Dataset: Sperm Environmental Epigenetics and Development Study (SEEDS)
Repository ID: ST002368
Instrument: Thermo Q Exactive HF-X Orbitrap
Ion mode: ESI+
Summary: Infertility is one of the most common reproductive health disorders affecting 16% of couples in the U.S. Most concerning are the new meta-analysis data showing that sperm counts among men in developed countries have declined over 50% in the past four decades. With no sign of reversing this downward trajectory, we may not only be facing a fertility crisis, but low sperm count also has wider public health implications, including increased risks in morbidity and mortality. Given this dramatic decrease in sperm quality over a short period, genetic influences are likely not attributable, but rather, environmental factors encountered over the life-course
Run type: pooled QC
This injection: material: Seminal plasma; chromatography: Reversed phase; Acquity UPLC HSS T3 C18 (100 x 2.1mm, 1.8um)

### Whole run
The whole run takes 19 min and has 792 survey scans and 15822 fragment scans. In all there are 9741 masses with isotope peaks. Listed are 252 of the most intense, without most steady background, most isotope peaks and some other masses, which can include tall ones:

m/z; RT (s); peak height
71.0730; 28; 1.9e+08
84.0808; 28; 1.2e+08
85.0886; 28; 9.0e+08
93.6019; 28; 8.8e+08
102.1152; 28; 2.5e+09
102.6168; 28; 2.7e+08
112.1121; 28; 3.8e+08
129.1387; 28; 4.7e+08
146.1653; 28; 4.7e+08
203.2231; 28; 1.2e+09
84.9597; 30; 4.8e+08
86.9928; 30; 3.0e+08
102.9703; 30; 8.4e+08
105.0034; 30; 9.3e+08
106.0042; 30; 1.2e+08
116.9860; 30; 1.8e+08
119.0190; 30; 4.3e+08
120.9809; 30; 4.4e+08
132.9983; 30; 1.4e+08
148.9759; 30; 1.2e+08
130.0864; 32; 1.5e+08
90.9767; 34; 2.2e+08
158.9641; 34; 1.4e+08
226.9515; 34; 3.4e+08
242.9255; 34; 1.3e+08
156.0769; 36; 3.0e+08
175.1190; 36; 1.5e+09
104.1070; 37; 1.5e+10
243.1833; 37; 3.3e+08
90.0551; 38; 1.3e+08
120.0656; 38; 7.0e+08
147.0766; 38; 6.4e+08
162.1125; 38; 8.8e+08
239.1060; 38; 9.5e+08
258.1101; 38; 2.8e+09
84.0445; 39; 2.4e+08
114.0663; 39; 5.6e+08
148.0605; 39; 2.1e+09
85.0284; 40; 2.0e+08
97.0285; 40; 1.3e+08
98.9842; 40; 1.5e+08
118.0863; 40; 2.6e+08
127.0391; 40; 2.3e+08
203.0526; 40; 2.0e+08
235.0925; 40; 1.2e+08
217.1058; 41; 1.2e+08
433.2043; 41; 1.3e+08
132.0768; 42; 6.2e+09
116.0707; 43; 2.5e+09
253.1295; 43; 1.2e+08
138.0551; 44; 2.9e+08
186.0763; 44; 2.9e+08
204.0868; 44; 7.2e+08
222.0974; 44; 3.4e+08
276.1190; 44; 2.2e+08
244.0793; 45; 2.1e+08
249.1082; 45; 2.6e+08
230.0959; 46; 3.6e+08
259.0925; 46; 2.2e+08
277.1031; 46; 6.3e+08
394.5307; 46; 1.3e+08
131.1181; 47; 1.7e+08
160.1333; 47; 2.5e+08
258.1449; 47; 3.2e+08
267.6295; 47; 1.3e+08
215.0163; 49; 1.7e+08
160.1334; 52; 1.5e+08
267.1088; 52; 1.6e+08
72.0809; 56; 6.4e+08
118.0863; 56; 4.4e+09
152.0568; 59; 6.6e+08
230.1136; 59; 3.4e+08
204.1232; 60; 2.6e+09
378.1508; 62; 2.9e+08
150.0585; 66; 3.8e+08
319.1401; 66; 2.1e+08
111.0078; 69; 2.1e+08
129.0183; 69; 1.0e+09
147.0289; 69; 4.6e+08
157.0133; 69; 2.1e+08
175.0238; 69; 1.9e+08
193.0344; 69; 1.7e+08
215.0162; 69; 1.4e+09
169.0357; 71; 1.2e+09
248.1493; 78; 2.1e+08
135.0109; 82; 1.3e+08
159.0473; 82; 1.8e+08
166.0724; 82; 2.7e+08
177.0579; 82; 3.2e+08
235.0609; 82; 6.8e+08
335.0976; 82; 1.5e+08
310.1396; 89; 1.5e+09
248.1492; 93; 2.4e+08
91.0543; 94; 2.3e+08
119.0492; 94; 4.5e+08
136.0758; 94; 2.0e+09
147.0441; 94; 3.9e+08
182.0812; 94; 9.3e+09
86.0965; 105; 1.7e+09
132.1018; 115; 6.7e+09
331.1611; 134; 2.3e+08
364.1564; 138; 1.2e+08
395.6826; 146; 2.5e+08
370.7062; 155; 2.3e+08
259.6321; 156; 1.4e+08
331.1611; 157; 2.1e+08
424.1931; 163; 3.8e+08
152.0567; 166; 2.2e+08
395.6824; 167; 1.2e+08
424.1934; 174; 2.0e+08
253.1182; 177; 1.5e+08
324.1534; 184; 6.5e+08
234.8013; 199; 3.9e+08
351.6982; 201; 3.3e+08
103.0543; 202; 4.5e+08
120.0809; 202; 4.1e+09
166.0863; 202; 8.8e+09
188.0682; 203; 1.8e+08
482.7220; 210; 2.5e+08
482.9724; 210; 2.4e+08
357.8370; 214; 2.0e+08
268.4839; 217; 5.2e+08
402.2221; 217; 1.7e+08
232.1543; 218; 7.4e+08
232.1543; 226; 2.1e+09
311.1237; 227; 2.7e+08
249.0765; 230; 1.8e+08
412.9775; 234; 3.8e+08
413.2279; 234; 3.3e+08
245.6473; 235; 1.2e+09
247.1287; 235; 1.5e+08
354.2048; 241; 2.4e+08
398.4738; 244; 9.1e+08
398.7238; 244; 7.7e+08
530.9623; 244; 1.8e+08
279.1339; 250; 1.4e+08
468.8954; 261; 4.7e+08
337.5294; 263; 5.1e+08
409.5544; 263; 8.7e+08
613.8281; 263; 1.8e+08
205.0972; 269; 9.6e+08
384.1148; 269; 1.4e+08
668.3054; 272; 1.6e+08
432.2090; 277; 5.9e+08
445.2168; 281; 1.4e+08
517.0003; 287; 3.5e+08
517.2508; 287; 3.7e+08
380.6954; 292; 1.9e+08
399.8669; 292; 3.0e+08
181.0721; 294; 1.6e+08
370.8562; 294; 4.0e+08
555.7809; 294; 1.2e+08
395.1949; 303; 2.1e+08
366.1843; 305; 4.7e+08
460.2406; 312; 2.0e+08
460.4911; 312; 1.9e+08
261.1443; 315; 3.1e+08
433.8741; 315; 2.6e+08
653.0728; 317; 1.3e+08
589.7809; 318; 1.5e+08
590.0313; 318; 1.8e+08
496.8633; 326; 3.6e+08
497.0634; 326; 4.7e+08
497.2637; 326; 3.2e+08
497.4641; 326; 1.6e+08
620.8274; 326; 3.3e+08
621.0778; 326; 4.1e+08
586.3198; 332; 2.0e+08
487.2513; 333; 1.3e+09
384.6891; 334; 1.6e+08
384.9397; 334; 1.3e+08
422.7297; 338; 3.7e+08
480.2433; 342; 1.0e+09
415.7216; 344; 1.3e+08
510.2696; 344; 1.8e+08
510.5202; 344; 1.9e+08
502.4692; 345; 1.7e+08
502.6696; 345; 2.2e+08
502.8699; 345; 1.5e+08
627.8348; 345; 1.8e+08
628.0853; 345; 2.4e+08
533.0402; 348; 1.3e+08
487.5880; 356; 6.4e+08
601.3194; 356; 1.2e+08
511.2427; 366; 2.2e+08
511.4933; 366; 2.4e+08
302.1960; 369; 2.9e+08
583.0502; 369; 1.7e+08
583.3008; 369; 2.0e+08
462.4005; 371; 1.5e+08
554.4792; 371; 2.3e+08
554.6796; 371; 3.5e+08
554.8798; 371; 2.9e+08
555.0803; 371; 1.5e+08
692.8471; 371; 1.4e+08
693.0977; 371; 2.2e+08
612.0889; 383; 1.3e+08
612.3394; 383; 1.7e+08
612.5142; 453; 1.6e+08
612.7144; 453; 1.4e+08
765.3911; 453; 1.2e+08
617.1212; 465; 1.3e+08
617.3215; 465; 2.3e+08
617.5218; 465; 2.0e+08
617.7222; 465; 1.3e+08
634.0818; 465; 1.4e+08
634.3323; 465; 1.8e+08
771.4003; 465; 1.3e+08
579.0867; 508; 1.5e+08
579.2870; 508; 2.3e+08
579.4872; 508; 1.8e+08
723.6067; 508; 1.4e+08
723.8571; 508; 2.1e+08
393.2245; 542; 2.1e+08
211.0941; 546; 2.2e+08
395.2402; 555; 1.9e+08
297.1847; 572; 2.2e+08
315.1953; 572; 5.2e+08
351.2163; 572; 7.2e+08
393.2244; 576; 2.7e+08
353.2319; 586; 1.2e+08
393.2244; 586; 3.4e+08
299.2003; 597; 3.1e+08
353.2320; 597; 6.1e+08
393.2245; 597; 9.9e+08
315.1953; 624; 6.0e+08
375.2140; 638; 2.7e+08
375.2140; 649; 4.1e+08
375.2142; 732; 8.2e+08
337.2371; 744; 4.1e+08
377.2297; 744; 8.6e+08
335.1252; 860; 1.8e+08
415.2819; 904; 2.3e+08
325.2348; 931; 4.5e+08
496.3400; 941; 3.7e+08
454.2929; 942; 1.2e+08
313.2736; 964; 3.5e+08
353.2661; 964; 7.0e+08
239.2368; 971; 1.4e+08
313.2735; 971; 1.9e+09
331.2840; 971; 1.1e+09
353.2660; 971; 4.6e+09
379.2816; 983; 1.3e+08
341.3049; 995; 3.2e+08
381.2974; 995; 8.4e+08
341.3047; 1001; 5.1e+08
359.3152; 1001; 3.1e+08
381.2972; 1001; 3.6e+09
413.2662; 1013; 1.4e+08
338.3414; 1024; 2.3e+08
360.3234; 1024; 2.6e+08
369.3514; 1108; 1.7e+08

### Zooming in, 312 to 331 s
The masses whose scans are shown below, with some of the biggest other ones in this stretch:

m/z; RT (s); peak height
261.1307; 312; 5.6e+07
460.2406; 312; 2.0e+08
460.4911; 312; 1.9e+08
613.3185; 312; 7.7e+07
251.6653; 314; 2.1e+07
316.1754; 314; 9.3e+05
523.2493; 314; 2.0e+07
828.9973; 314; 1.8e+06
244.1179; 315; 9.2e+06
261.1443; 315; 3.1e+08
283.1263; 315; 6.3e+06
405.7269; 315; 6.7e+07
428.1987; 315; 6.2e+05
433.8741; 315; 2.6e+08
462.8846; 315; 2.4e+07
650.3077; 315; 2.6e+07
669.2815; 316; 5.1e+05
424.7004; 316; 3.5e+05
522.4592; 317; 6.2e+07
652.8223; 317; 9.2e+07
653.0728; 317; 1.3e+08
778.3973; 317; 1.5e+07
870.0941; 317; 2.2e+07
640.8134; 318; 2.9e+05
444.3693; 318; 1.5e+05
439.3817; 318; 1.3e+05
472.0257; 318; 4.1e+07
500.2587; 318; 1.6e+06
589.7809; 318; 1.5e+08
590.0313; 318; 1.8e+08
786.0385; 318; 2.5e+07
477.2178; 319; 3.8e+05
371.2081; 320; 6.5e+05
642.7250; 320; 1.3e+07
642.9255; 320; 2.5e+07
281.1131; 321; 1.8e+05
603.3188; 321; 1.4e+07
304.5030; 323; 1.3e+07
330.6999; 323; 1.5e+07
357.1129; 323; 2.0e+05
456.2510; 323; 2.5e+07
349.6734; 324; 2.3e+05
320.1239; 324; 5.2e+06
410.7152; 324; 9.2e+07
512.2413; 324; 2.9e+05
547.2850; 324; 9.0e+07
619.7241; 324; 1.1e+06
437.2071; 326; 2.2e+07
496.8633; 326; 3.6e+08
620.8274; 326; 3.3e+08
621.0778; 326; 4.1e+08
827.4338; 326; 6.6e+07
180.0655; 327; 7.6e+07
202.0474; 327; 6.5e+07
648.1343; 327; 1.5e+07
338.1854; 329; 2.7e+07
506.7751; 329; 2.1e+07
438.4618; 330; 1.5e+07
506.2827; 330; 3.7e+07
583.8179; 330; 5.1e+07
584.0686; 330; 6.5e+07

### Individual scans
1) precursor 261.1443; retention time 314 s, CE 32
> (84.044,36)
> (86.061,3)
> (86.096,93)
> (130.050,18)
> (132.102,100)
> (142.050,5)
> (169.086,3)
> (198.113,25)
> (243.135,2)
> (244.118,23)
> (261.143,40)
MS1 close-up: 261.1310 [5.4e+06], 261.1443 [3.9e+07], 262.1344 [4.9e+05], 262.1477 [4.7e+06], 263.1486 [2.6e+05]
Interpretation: [M+H]+, C11H20N2O5, CC(C)CC(N=C(O)CCC(N)C(=O)O)C(=O)O, gamma-Glutamylleucine [level 2] A positional isomer or stereoisomer could give the same spectrum.
Peak assignments: 84.044 = C4H6NO+ | 86.061 = C4H8NO+ | 86.096 = C5H12N+ | 130.050 = C5H8NO3+ | 132.102 = C6H14NO2+ | 142.050 = C6H8NO3+ | 169.086 = C9H13O3+ | 198.113 = C10H16NO3+ | 243.135 = C11H19N2O4+ | 244.118 = C11H18NO5+ | 261.143 = precursor

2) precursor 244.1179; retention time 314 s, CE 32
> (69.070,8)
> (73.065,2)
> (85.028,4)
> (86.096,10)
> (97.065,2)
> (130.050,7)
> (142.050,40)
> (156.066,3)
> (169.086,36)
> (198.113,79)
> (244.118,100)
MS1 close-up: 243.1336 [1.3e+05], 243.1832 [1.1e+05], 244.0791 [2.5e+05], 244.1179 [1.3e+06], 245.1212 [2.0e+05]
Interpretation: Appears at about the same time as scan 1, and together they fit one molecule, C11H20N2O5, as [M+H]+ there and [M+H-NH3]+ here. The ion is then C11H18NO5+.
Peak assignments: 69.070 = C5H9+ | 85.028 = C4H5O2+ | 86.096 = C5H12N+ | 130.050 = C5H8NO3+ | 142.050 = C6H8NO3+ | 169.086 = C9H13O3+ | 198.113 = C10H16NO3+ | 244.118 = precursor

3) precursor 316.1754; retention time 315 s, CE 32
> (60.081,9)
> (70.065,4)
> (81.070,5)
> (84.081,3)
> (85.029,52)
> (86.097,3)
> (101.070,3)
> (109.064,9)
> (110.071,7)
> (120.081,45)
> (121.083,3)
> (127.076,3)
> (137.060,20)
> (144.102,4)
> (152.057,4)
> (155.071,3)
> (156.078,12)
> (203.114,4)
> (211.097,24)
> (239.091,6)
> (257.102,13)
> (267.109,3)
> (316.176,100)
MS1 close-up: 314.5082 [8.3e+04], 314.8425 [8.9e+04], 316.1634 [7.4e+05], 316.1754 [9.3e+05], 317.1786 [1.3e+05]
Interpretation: Level 3: CAR 8:2;O2 | C15H25NO6 | [M+H]+.
Peak assignments: 60.081 = C3H10N+ | 70.065 = C4H8N+ | 81.070 = C6H9+ | 84.081 = C5H10N+ | 85.029 = C4H5O2+ | 86.097 = C5H12N+ | 109.064 = C7H9O+ | 120.081 = C8H10N+ | 127.076 = C7H11O2+ | 137.060 = C8H9O2+ | 144.102 = C7H14NO2+ | 155.071 = C8H11O3+ | 211.097 = C11H15O4+ | 239.091 = C12H15O5+ | 257.102 = C12H17O6+ | 316.176 = precursor

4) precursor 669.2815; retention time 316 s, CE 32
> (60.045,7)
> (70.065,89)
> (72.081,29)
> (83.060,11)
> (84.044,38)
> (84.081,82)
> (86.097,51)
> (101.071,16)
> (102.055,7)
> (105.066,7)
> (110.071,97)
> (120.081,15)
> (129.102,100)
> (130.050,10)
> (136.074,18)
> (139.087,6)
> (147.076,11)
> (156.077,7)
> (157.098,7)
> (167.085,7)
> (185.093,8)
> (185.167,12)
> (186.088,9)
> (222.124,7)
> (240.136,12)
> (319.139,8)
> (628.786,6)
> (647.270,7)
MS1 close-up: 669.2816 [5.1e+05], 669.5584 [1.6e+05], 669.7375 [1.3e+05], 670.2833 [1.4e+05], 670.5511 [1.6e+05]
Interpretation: Fragments with one fitting formula: 157.098 C7H13N2O2+, 156.077 C6H10N3O2+, 147.076 C5H11N2O3+, 139.087 C7H11N2O+, 130.050 C5H8NO3+, 129.102 C6H13N2O+, 120.081 C8H10N+, 110.071 C5H8N3+, 105.066 C3H9N2O2+, 102.055 C4H8NO2+, 101.071 C4H9N2O+, 86.097 C5H12N+, 84.081 C5H10N+, 84.044 C4H6NO+, 83.060 C4H7N2+, 72.081 C4H10N+, 70.065 C4H8N+, 60.045 C2H6NO+. Often a marker: 120.081 (phenylalanine immonium), 110.071 (histidine immonium), 86.097 (leucine or isoleucine immonium); isomers are possible. Ranked ion formulas (unconfirmed): C26H45N4O16+, score 0.10. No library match. The spectrum may be mixed.

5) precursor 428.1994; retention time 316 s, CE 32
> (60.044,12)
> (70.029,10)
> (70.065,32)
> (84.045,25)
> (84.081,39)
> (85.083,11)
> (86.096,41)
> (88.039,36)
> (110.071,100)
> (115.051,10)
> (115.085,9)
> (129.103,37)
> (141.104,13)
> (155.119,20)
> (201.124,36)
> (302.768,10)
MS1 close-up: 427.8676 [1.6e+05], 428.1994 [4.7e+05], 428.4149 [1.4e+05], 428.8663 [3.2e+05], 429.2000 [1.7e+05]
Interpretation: Fragments with one fitting formula: 129.103 C6H13N2O+, 115.051 C4H7N2O2+, 110.071 C5H8N3+, 88.039 C3H6NO2+, 86.096 C5H12N+, 84.081 C5H10N+, 84.045 C4H6NO+, 70.065 C4H8N+, 70.029 C3H4NO+, 60.044 C2H6NO+. Often a marker: 110.071 (histidine immonium), 86.096 (leucine or isoleucine immonium), 84.081 (lysine or pipecolate immonium); isomers are possible. Formula: undetermined. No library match. The spectrum may be mixed.

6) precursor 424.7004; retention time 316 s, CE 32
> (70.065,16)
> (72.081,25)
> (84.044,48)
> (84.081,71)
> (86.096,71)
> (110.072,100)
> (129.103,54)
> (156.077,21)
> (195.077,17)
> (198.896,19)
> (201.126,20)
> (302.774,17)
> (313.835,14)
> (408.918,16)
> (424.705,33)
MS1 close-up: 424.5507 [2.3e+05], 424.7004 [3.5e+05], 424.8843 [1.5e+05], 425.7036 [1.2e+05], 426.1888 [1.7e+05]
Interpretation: Fragments with one fitting formula: 156.077 C6H10N3O2+, 129.103 C6H13N2O+, 110.072 C5H8N3+, 86.096 C5H12N+, 84.081 C5H10N+, 84.044 C4H6NO+, 72.081 C4H10N+, 70.065 C4H8N+. Often a marker: 110.072 (histidine immonium), 86.096 (leucine or isoleucine immonium), 84.081 (lysine or pipecolate immonium); isomers are possible. Formula: undetermined. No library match. The spectrum may be mixed.

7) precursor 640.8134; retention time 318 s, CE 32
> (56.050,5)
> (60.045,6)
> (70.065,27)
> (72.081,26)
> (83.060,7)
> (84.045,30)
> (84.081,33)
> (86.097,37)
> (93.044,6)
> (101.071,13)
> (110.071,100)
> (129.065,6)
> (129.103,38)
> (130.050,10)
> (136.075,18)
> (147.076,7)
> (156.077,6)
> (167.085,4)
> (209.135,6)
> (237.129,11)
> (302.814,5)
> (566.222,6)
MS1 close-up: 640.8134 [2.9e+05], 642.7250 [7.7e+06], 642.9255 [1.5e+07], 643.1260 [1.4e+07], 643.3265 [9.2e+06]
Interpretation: Fragments with one fitting formula: 156.077 C6H10N3O2+, 147.076 C5H11N2O3+, 136.075 C8H10NO+, 130.050 C5H8NO3+, 129.103 C6H13N2O+, 129.065 C5H9N2O2+, 110.071 C5H8N3+, 101.071 C4H9N2O+, 93.044 C5H5N2+, 86.097 C5H12N+, 84.081 C5H10N+, 84.045 C4H6NO+, 83.060 C4H7N2+, 72.081 C4H10N+, 70.065 C4H8N+, 60.045 C2H6NO+, 56.050 C3H6N+. Often a marker: 136.075 (tyrosine immonium), 110.071 (histidine immonium), 86.097 (leucine or isoleucine immonium); isomers are possible. Formula: undetermined. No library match.

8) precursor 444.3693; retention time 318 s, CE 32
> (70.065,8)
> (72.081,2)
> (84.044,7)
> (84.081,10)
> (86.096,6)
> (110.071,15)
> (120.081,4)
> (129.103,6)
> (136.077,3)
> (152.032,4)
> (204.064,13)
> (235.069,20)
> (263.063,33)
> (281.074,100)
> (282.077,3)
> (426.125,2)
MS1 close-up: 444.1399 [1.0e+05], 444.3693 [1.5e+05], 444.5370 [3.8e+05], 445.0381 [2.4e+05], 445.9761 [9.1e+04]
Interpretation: Fragments with one fitting formula: 129.103 C6H13N2O+, 110.071 C5H8N3+, 86.096 C5H12N+, 84.081 C5H10N+, 84.044 C4H6NO+, 70.065 C4H8N+. Often a marker: 110.071 (histidine immonium); isomers are possible. Formula: undetermined. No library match. The spectrum may be mixed.

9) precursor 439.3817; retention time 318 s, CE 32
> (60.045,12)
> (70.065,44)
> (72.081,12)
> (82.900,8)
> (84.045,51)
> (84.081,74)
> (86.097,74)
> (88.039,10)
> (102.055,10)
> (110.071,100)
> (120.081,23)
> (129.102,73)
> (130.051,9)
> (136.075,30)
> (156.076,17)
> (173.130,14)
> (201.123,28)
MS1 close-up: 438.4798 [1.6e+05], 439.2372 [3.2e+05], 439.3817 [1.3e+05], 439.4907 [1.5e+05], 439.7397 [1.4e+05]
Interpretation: Fragments with one fitting formula: 136.075 C8H10NO+, 129.102 C6H13N2O+, 120.081 C8H10N+, 110.071 C5H8N3+, 102.055 C4H8NO2+, 88.039 C3H6NO2+, 86.097 C5H12N+, 84.081 C5H10N+, 84.045 C4H6NO+, 72.081 C4H10N+, 70.065 C4H8N+, 60.045 C2H6NO+. Often a marker: 136.075 (tyrosine immonium), 120.081 (phenylalanine immonium), 110.071 (histidine immonium); isomers are possible. Formula: undetermined. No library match. The spectrum may be mixed.

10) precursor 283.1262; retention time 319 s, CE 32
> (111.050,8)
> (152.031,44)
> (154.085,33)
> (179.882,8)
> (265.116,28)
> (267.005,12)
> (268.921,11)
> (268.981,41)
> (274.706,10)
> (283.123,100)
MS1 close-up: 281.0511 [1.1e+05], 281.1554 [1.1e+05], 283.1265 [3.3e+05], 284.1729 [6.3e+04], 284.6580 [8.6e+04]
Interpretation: Comes out with scan 1, and the two masses fit one molecule, C11H20N2O5, as [M+H]+ there and [M+Na]+ here. Without that clue: Losses from the precursor: H2O to 265.116, C5H7NO3 to 154.085. Formula: undetermined. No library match.

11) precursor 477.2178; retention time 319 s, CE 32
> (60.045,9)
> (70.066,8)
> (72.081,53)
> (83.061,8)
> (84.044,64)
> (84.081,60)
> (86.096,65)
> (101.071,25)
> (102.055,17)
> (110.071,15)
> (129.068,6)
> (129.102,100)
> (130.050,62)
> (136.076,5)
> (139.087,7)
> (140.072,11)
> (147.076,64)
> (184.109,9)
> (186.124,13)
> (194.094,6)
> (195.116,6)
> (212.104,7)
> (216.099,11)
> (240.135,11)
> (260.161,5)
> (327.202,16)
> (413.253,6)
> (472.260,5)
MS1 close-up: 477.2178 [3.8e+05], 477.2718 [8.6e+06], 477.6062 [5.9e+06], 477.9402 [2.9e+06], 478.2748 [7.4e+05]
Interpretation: Fragments with one fitting formula: 147.076 C5H11N2O3+, 139.087 C7H11N2O+, 136.076 C8H10NO+, 130.050 C5H8NO3+, 129.102 C6H13N2O+, 110.071 C5H8N3+, 102.055 C4H8NO2+, 101.071 C4H9N2O+, 86.096 C5H12N+, 84.081 C5H10N+, 84.044 C4H6NO+, 83.061 C4H7N2+, 72.081 C4H10N+, 70.066 C4H8N+, 60.045 C2H6NO+. Often a marker: 86.096 (leucine or isoleucine immonium), 84.081 (lysine or pipecolate immonium), 84.044 (glutamate or glutamine fragment); isomers are possible. Formula: undetermined. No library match. The spectrum may be mixed.

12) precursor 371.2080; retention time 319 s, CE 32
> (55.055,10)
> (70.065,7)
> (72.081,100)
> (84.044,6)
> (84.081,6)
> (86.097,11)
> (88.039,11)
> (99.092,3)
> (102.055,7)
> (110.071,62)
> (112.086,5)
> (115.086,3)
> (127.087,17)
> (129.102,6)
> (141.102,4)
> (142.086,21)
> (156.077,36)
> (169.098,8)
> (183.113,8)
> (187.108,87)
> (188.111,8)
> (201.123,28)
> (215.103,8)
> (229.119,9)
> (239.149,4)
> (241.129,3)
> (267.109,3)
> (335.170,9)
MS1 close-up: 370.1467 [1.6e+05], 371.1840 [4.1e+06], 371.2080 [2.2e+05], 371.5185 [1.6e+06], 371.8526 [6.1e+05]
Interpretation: Ranked ion formulas (unconfirmed): C20H27N4O3+, score 0.65. Top candidate: [M+H]+ of C20H26N4O3. Under C20H27N4O3+: assigned product ions: 201.123 C9H17N2O3+, 187.108 C8H15N2O3+, 183.113 C9H15N2O2+, 169.098 C8H13N2O2+, 156.077 C6H10N3O2+, 142.086 C7H12NO2+, 129.102 C6H13N2O+, 127.087 C6H11N2O+, 112.086 C5H10N3+, 110.071 C5H8N3+, 102.055 C4H8NO2+, 88.039 C3H6NO2+, 86.097 C5H12N+, 84.081 C5H10N+, 84.044 C4H6NO+, 72.081 C4H10N+, 70.065 C4H8N+, 55.055 C4H7+. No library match. The spectrum may be mixed.

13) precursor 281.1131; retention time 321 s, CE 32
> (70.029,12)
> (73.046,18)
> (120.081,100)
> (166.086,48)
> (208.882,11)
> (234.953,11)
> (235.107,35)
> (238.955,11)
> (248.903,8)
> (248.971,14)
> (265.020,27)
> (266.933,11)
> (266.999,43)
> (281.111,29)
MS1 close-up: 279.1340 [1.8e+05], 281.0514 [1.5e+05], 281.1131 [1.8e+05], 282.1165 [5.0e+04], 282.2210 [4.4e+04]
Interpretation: [M+H]+ of C13H16N2O5; a weak lead is Asp-Phe, NC(CC(=O)O)C(=O)NC(Cc1ccccc1)C(=O)O or something close to it.

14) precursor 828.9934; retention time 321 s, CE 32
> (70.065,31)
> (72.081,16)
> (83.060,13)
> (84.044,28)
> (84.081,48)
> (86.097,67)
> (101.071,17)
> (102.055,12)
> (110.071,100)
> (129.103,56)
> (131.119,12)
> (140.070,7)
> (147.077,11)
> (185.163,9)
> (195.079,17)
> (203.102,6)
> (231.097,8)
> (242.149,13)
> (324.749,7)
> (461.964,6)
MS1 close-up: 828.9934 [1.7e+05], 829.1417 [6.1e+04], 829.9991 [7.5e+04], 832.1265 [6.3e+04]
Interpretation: Fragments with one fitting formula: 147.077 C5H11N2O3+, 129.103 C6H13N2O+, 110.071 C5H8N3+, 102.055 C4H8NO2+, 101.071 C4H9N2O+, 86.097 C5H12N+, 84.081 C5H10N+, 84.044 C4H6NO+, 83.060 C4H7N2+, 72.081 C4H10N+, 70.065 C4H8N+. Often a marker: 110.071 (histidine immonium), 86.097 (leucine or isoleucine immonium), 84.081 (lysine or pipecolate immonium); isomers are possible. Formula: undetermined. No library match.

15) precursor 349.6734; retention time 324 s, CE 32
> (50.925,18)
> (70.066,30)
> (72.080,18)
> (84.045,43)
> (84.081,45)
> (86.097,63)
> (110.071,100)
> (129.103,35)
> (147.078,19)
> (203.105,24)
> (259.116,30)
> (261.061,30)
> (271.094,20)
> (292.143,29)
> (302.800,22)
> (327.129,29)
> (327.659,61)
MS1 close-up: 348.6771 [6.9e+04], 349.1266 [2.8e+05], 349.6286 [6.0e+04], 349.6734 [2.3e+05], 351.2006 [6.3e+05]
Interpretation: Fragments with one fitting formula: 110.071 C5H8N3+, 86.097 C5H12N+, 84.081 C5H10N+, 84.045 C4H6NO+, 72.080 C4H10N+, 70.066 C4H8N+. Often a marker: 110.071 (histidine immonium), 86.097 (leucine or isoleucine immonium), 84.081 (lysine or pipecolate immonium); isomers are possible. Formula: undetermined. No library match. The spectrum may be mixed.

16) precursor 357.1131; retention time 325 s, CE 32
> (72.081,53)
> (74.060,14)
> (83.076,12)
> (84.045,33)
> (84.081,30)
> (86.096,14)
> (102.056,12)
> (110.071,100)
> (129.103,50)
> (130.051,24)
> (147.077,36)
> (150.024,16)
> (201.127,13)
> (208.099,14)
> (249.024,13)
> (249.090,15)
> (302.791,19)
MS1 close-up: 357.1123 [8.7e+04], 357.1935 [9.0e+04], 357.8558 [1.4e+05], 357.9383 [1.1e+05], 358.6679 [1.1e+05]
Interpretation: Fragments with one fitting formula: 147.077 C5H11N2O3+, 129.103 C6H13N2O+, 110.071 C5H8N3+, 86.096 C5H12N+, 84.081 C5H10N+, 84.045 C4H6NO+, 74.060 C3H8NO+, 72.081 C4H10N+. Often a marker: 110.071 (histidine immonium), 84.081 (lysine or pipecolate immonium), 84.045 (glutamate or glutamine fragment); isomers are possible. Formula: undetermined. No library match. The spectrum may be mixed.

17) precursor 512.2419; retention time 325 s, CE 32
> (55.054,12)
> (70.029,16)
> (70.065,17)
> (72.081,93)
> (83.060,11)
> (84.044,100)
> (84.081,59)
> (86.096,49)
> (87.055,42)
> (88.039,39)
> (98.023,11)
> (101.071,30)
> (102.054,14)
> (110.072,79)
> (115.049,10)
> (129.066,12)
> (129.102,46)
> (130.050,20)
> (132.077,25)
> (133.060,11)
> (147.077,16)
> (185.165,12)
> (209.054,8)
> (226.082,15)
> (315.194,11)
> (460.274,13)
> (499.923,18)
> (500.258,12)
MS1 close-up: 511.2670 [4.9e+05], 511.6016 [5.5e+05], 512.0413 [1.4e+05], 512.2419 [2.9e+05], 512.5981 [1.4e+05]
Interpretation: Fragments with one fitting formula: 147.077 C5H11N2O3+, 130.050 C5H8NO3+, 129.102 C6H13N2O+, 129.066 C5H9N2O2+, 110.072 C5H8N3+, 102.054 C4H8NO2+, 101.071 C4H9N2O+, 98.023 C4H4NO2+, 88.039 C3H6NO2+, 87.055 C3H7N2O+, 86.096 C5H12N+, 84.081 C5H10N+, 84.044 C4H6NO+, 83.060 C4H7N2+, 72.081 C4H10N+, 70.065 C4H8N+, 70.029 C3H4NO+, 55.054 C4H7+. Often a marker: 110.072 (histidine immonium), 86.096 (leucine or isoleucine immonium), 84.081 (lysine or pipecolate immonium); isomers are possible. Formula: undetermined. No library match. The spectrum may be mixed.

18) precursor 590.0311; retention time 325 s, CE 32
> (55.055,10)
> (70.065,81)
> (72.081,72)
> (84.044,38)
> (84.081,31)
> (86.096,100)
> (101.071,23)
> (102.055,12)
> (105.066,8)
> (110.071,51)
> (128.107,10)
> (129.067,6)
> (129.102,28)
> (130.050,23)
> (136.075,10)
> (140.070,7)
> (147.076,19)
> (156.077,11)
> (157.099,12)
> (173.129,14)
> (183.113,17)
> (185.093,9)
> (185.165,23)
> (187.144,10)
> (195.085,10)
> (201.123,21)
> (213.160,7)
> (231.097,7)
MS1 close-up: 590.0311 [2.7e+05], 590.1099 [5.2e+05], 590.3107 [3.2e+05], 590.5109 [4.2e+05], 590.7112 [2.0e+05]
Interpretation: Fragments with one fitting formula: 173.129 C8H17N2O2+, 156.077 C6H10N3O2+, 147.076 C5H11N2O3+, 140.070 C7H10NO2+, 130.050 C5H8NO3+, 128.107 C7H14NO+, 110.071 C5H8N3+, 105.066 C3H9N2O2+, 102.055 C4H8NO2+, 101.071 C4H9N2O+, 86.096 C5H12N+, 84.081 C5H10N+, 84.044 C4H6NO+, 72.081 C4H10N+, 70.065 C4H8N+, 55.055 C4H7+. Often a marker: 110.071 (histidine immonium), 86.096 (leucine or isoleucine immonium), 84.081 (lysine or pipecolate immonium); isomers are possible. Formula: undetermined. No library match. The spectrum may be mixed.

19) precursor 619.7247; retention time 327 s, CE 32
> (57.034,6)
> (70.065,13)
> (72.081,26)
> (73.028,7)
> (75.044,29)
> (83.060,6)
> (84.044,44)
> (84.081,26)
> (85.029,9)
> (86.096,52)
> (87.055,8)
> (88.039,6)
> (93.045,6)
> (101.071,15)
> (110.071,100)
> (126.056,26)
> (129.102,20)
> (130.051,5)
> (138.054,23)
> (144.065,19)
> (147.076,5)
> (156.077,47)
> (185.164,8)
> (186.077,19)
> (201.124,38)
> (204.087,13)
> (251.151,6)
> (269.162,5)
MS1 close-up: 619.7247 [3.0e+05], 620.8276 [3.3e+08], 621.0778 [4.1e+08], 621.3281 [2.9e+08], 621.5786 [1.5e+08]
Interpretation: Fragments with one fitting formula: 156.077 C6H10N3O2+, 147.076 C5H11N2O3+, 110.071 C5H8N3+, 101.071 C4H9N2O+, 93.045 C5H5N2+, 88.039 C3H6NO2+, 87.055 C3H7N2O+, 86.096 C5H12N+, 85.029 C4H5O2+, 84.081 C5H10N+, 84.044 C4H6NO+, 83.060 C4H7N2+, 75.044 C3H7O2+, 73.028 C3H5O2+, 72.081 C4H10N+, 70.065 C4H8N+, 57.034 C3H5O+. Often a marker: 110.071 (histidine immonium), 86.096 (leucine or isoleucine immonium), 84.081 (lysine or pipecolate immonium); isomers are possible. Formula: undetermined. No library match. The spectrum may be mixed.

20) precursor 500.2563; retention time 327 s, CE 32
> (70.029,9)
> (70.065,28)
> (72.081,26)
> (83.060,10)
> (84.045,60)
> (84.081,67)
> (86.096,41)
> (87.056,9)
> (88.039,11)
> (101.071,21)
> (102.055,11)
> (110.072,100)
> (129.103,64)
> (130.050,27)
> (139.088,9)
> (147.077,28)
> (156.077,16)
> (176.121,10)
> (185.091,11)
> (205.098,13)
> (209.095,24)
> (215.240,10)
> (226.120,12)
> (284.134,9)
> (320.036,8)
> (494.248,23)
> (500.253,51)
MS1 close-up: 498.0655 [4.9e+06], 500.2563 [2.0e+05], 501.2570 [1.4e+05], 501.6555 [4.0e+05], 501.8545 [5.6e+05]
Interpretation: Fragments with one fitting formula: 156.077 C6H10N3O2+, 147.077 C5H11N2O3+, 130.050 C5H8NO3+, 129.103 C6H13N2O+, 110.072 C5H8N3+, 102.055 C4H8NO2+, 101.071 C4H9N2O+, 88.039 C3H6NO2+, 87.056 C3H7N2O+, 86.096 C5H12N+, 84.081 C5H10N+, 84.045 C4H6NO+, 83.060 C4H7N2+, 72.081 C4H10N+, 70.065 C4H8N+, 70.029 C3H4NO+. Often a marker: 110.072 (histidine immonium), 86.096 (leucine or isoleucine immonium), 84.081 (lysine or pipecolate immonium); isomers are possible. Formula: undetermined. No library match.

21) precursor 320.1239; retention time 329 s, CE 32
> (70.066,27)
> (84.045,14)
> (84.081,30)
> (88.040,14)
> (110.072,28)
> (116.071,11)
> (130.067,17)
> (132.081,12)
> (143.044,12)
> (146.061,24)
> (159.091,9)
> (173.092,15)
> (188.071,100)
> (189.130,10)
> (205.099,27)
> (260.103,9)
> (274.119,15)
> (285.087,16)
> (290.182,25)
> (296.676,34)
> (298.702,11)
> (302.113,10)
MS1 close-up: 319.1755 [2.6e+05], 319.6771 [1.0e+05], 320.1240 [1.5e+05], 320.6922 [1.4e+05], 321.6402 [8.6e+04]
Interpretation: [M+H]+ of C15H17N3O5; a weak lead is aspartyltryptophan, NC(CC(=O)O)C(=O)NC(Cc1c[nH]c2ccccc12)C(=O)O or something close to it. (p = 0.52) Likely class: Carboxylic acids and derivatives. The spectrum may be mixed.
Peak assignments: 70.066 = C4H8N+ | 84.045 = C4H6NO+ | 84.081 = C5H10N+ | 88.040 = C3H6NO2+ | 110.072 = C5H8N3+ | 116.071 = C5H10NO2+ | 132.081 = C9H10N+ | 146.061 = C9H8NO+ | 159.091 = C10H11N2+ | 173.092 = C7H13N2O3+ | 188.071 = C11H10NO2+ | 260.103 = C13H14N3O3+ | 274.119 = C14H16N3O3+ | 285.087 = C15H13N2O4+
Structure candidates for C15H17N3O5 [M+H]+, most likely first: aspartyltryptophan, NC(CC(=O)O)C(=O)NC(Cc1c[nH]c2ccccc12)C(=O)O: 41% | not listed: 59%

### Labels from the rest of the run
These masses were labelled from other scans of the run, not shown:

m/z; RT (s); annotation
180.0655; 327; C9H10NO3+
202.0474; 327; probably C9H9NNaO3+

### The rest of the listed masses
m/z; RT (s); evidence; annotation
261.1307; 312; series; probably an ethoxylated polymer, one of a series 44.026 Da apart in neutral mass
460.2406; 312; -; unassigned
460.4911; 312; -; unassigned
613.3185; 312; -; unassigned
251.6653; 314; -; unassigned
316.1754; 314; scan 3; CAR 8:2;O2, C15H25NO6 [M+H]+
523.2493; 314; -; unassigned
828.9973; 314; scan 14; unassigned
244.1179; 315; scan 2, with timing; probably [M+H-NH3]+ of the molecule that gives 261.1443 (putatively gamma-Glutamylleucine or an isomer)
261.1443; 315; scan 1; putatively gamma-Glutamylleucine or an isomer, C11H20N2O5 [M+H]+
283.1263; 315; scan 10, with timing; probably [M+Na]+ of the molecule that gives 261.1443 (putatively gamma-Glutamylleucine or an isomer)
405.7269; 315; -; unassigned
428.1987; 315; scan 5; unassigned
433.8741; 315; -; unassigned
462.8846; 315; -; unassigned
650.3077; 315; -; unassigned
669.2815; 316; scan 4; unassigned
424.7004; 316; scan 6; unassigned
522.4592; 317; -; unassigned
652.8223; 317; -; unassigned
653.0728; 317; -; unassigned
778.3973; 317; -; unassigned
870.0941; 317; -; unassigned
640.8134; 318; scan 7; unassigned
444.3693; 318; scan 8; unassigned
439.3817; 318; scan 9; unassigned
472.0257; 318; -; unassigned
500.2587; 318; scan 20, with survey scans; probably an isotope peak of 499.7573
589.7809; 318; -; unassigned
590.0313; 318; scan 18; unassigned
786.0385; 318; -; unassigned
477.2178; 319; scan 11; unassigned
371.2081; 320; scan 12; unassigned
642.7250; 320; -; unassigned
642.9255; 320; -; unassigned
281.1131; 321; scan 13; tentatively Asp-Phe or an isomer, C13H16N2O5 [M+H]+
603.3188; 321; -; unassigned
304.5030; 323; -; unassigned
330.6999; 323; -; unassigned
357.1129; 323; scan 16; unassigned
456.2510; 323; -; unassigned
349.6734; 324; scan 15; unassigned
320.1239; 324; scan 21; tentatively aspartyltryptophan or an isomer, C15H17N3O5 [M+H]+ (the spectrum may be mixed)
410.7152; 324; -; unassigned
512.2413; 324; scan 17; unassigned
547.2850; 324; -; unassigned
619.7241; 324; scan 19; unassigned
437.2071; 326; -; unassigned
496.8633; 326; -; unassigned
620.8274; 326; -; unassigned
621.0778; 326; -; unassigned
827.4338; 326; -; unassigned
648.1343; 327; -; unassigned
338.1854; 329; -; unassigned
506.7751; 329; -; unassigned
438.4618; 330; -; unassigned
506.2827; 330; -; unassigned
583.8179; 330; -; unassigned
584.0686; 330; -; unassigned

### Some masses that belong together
- At 315 s, 3 masses probably come from one molecule, putatively gamma-Glutamylleucine or an isomer (C11H20N2O5): 261.1443 [M+H]+, 283.1263 [M+Na]+ and 244.1179 [M+H-NH3]+.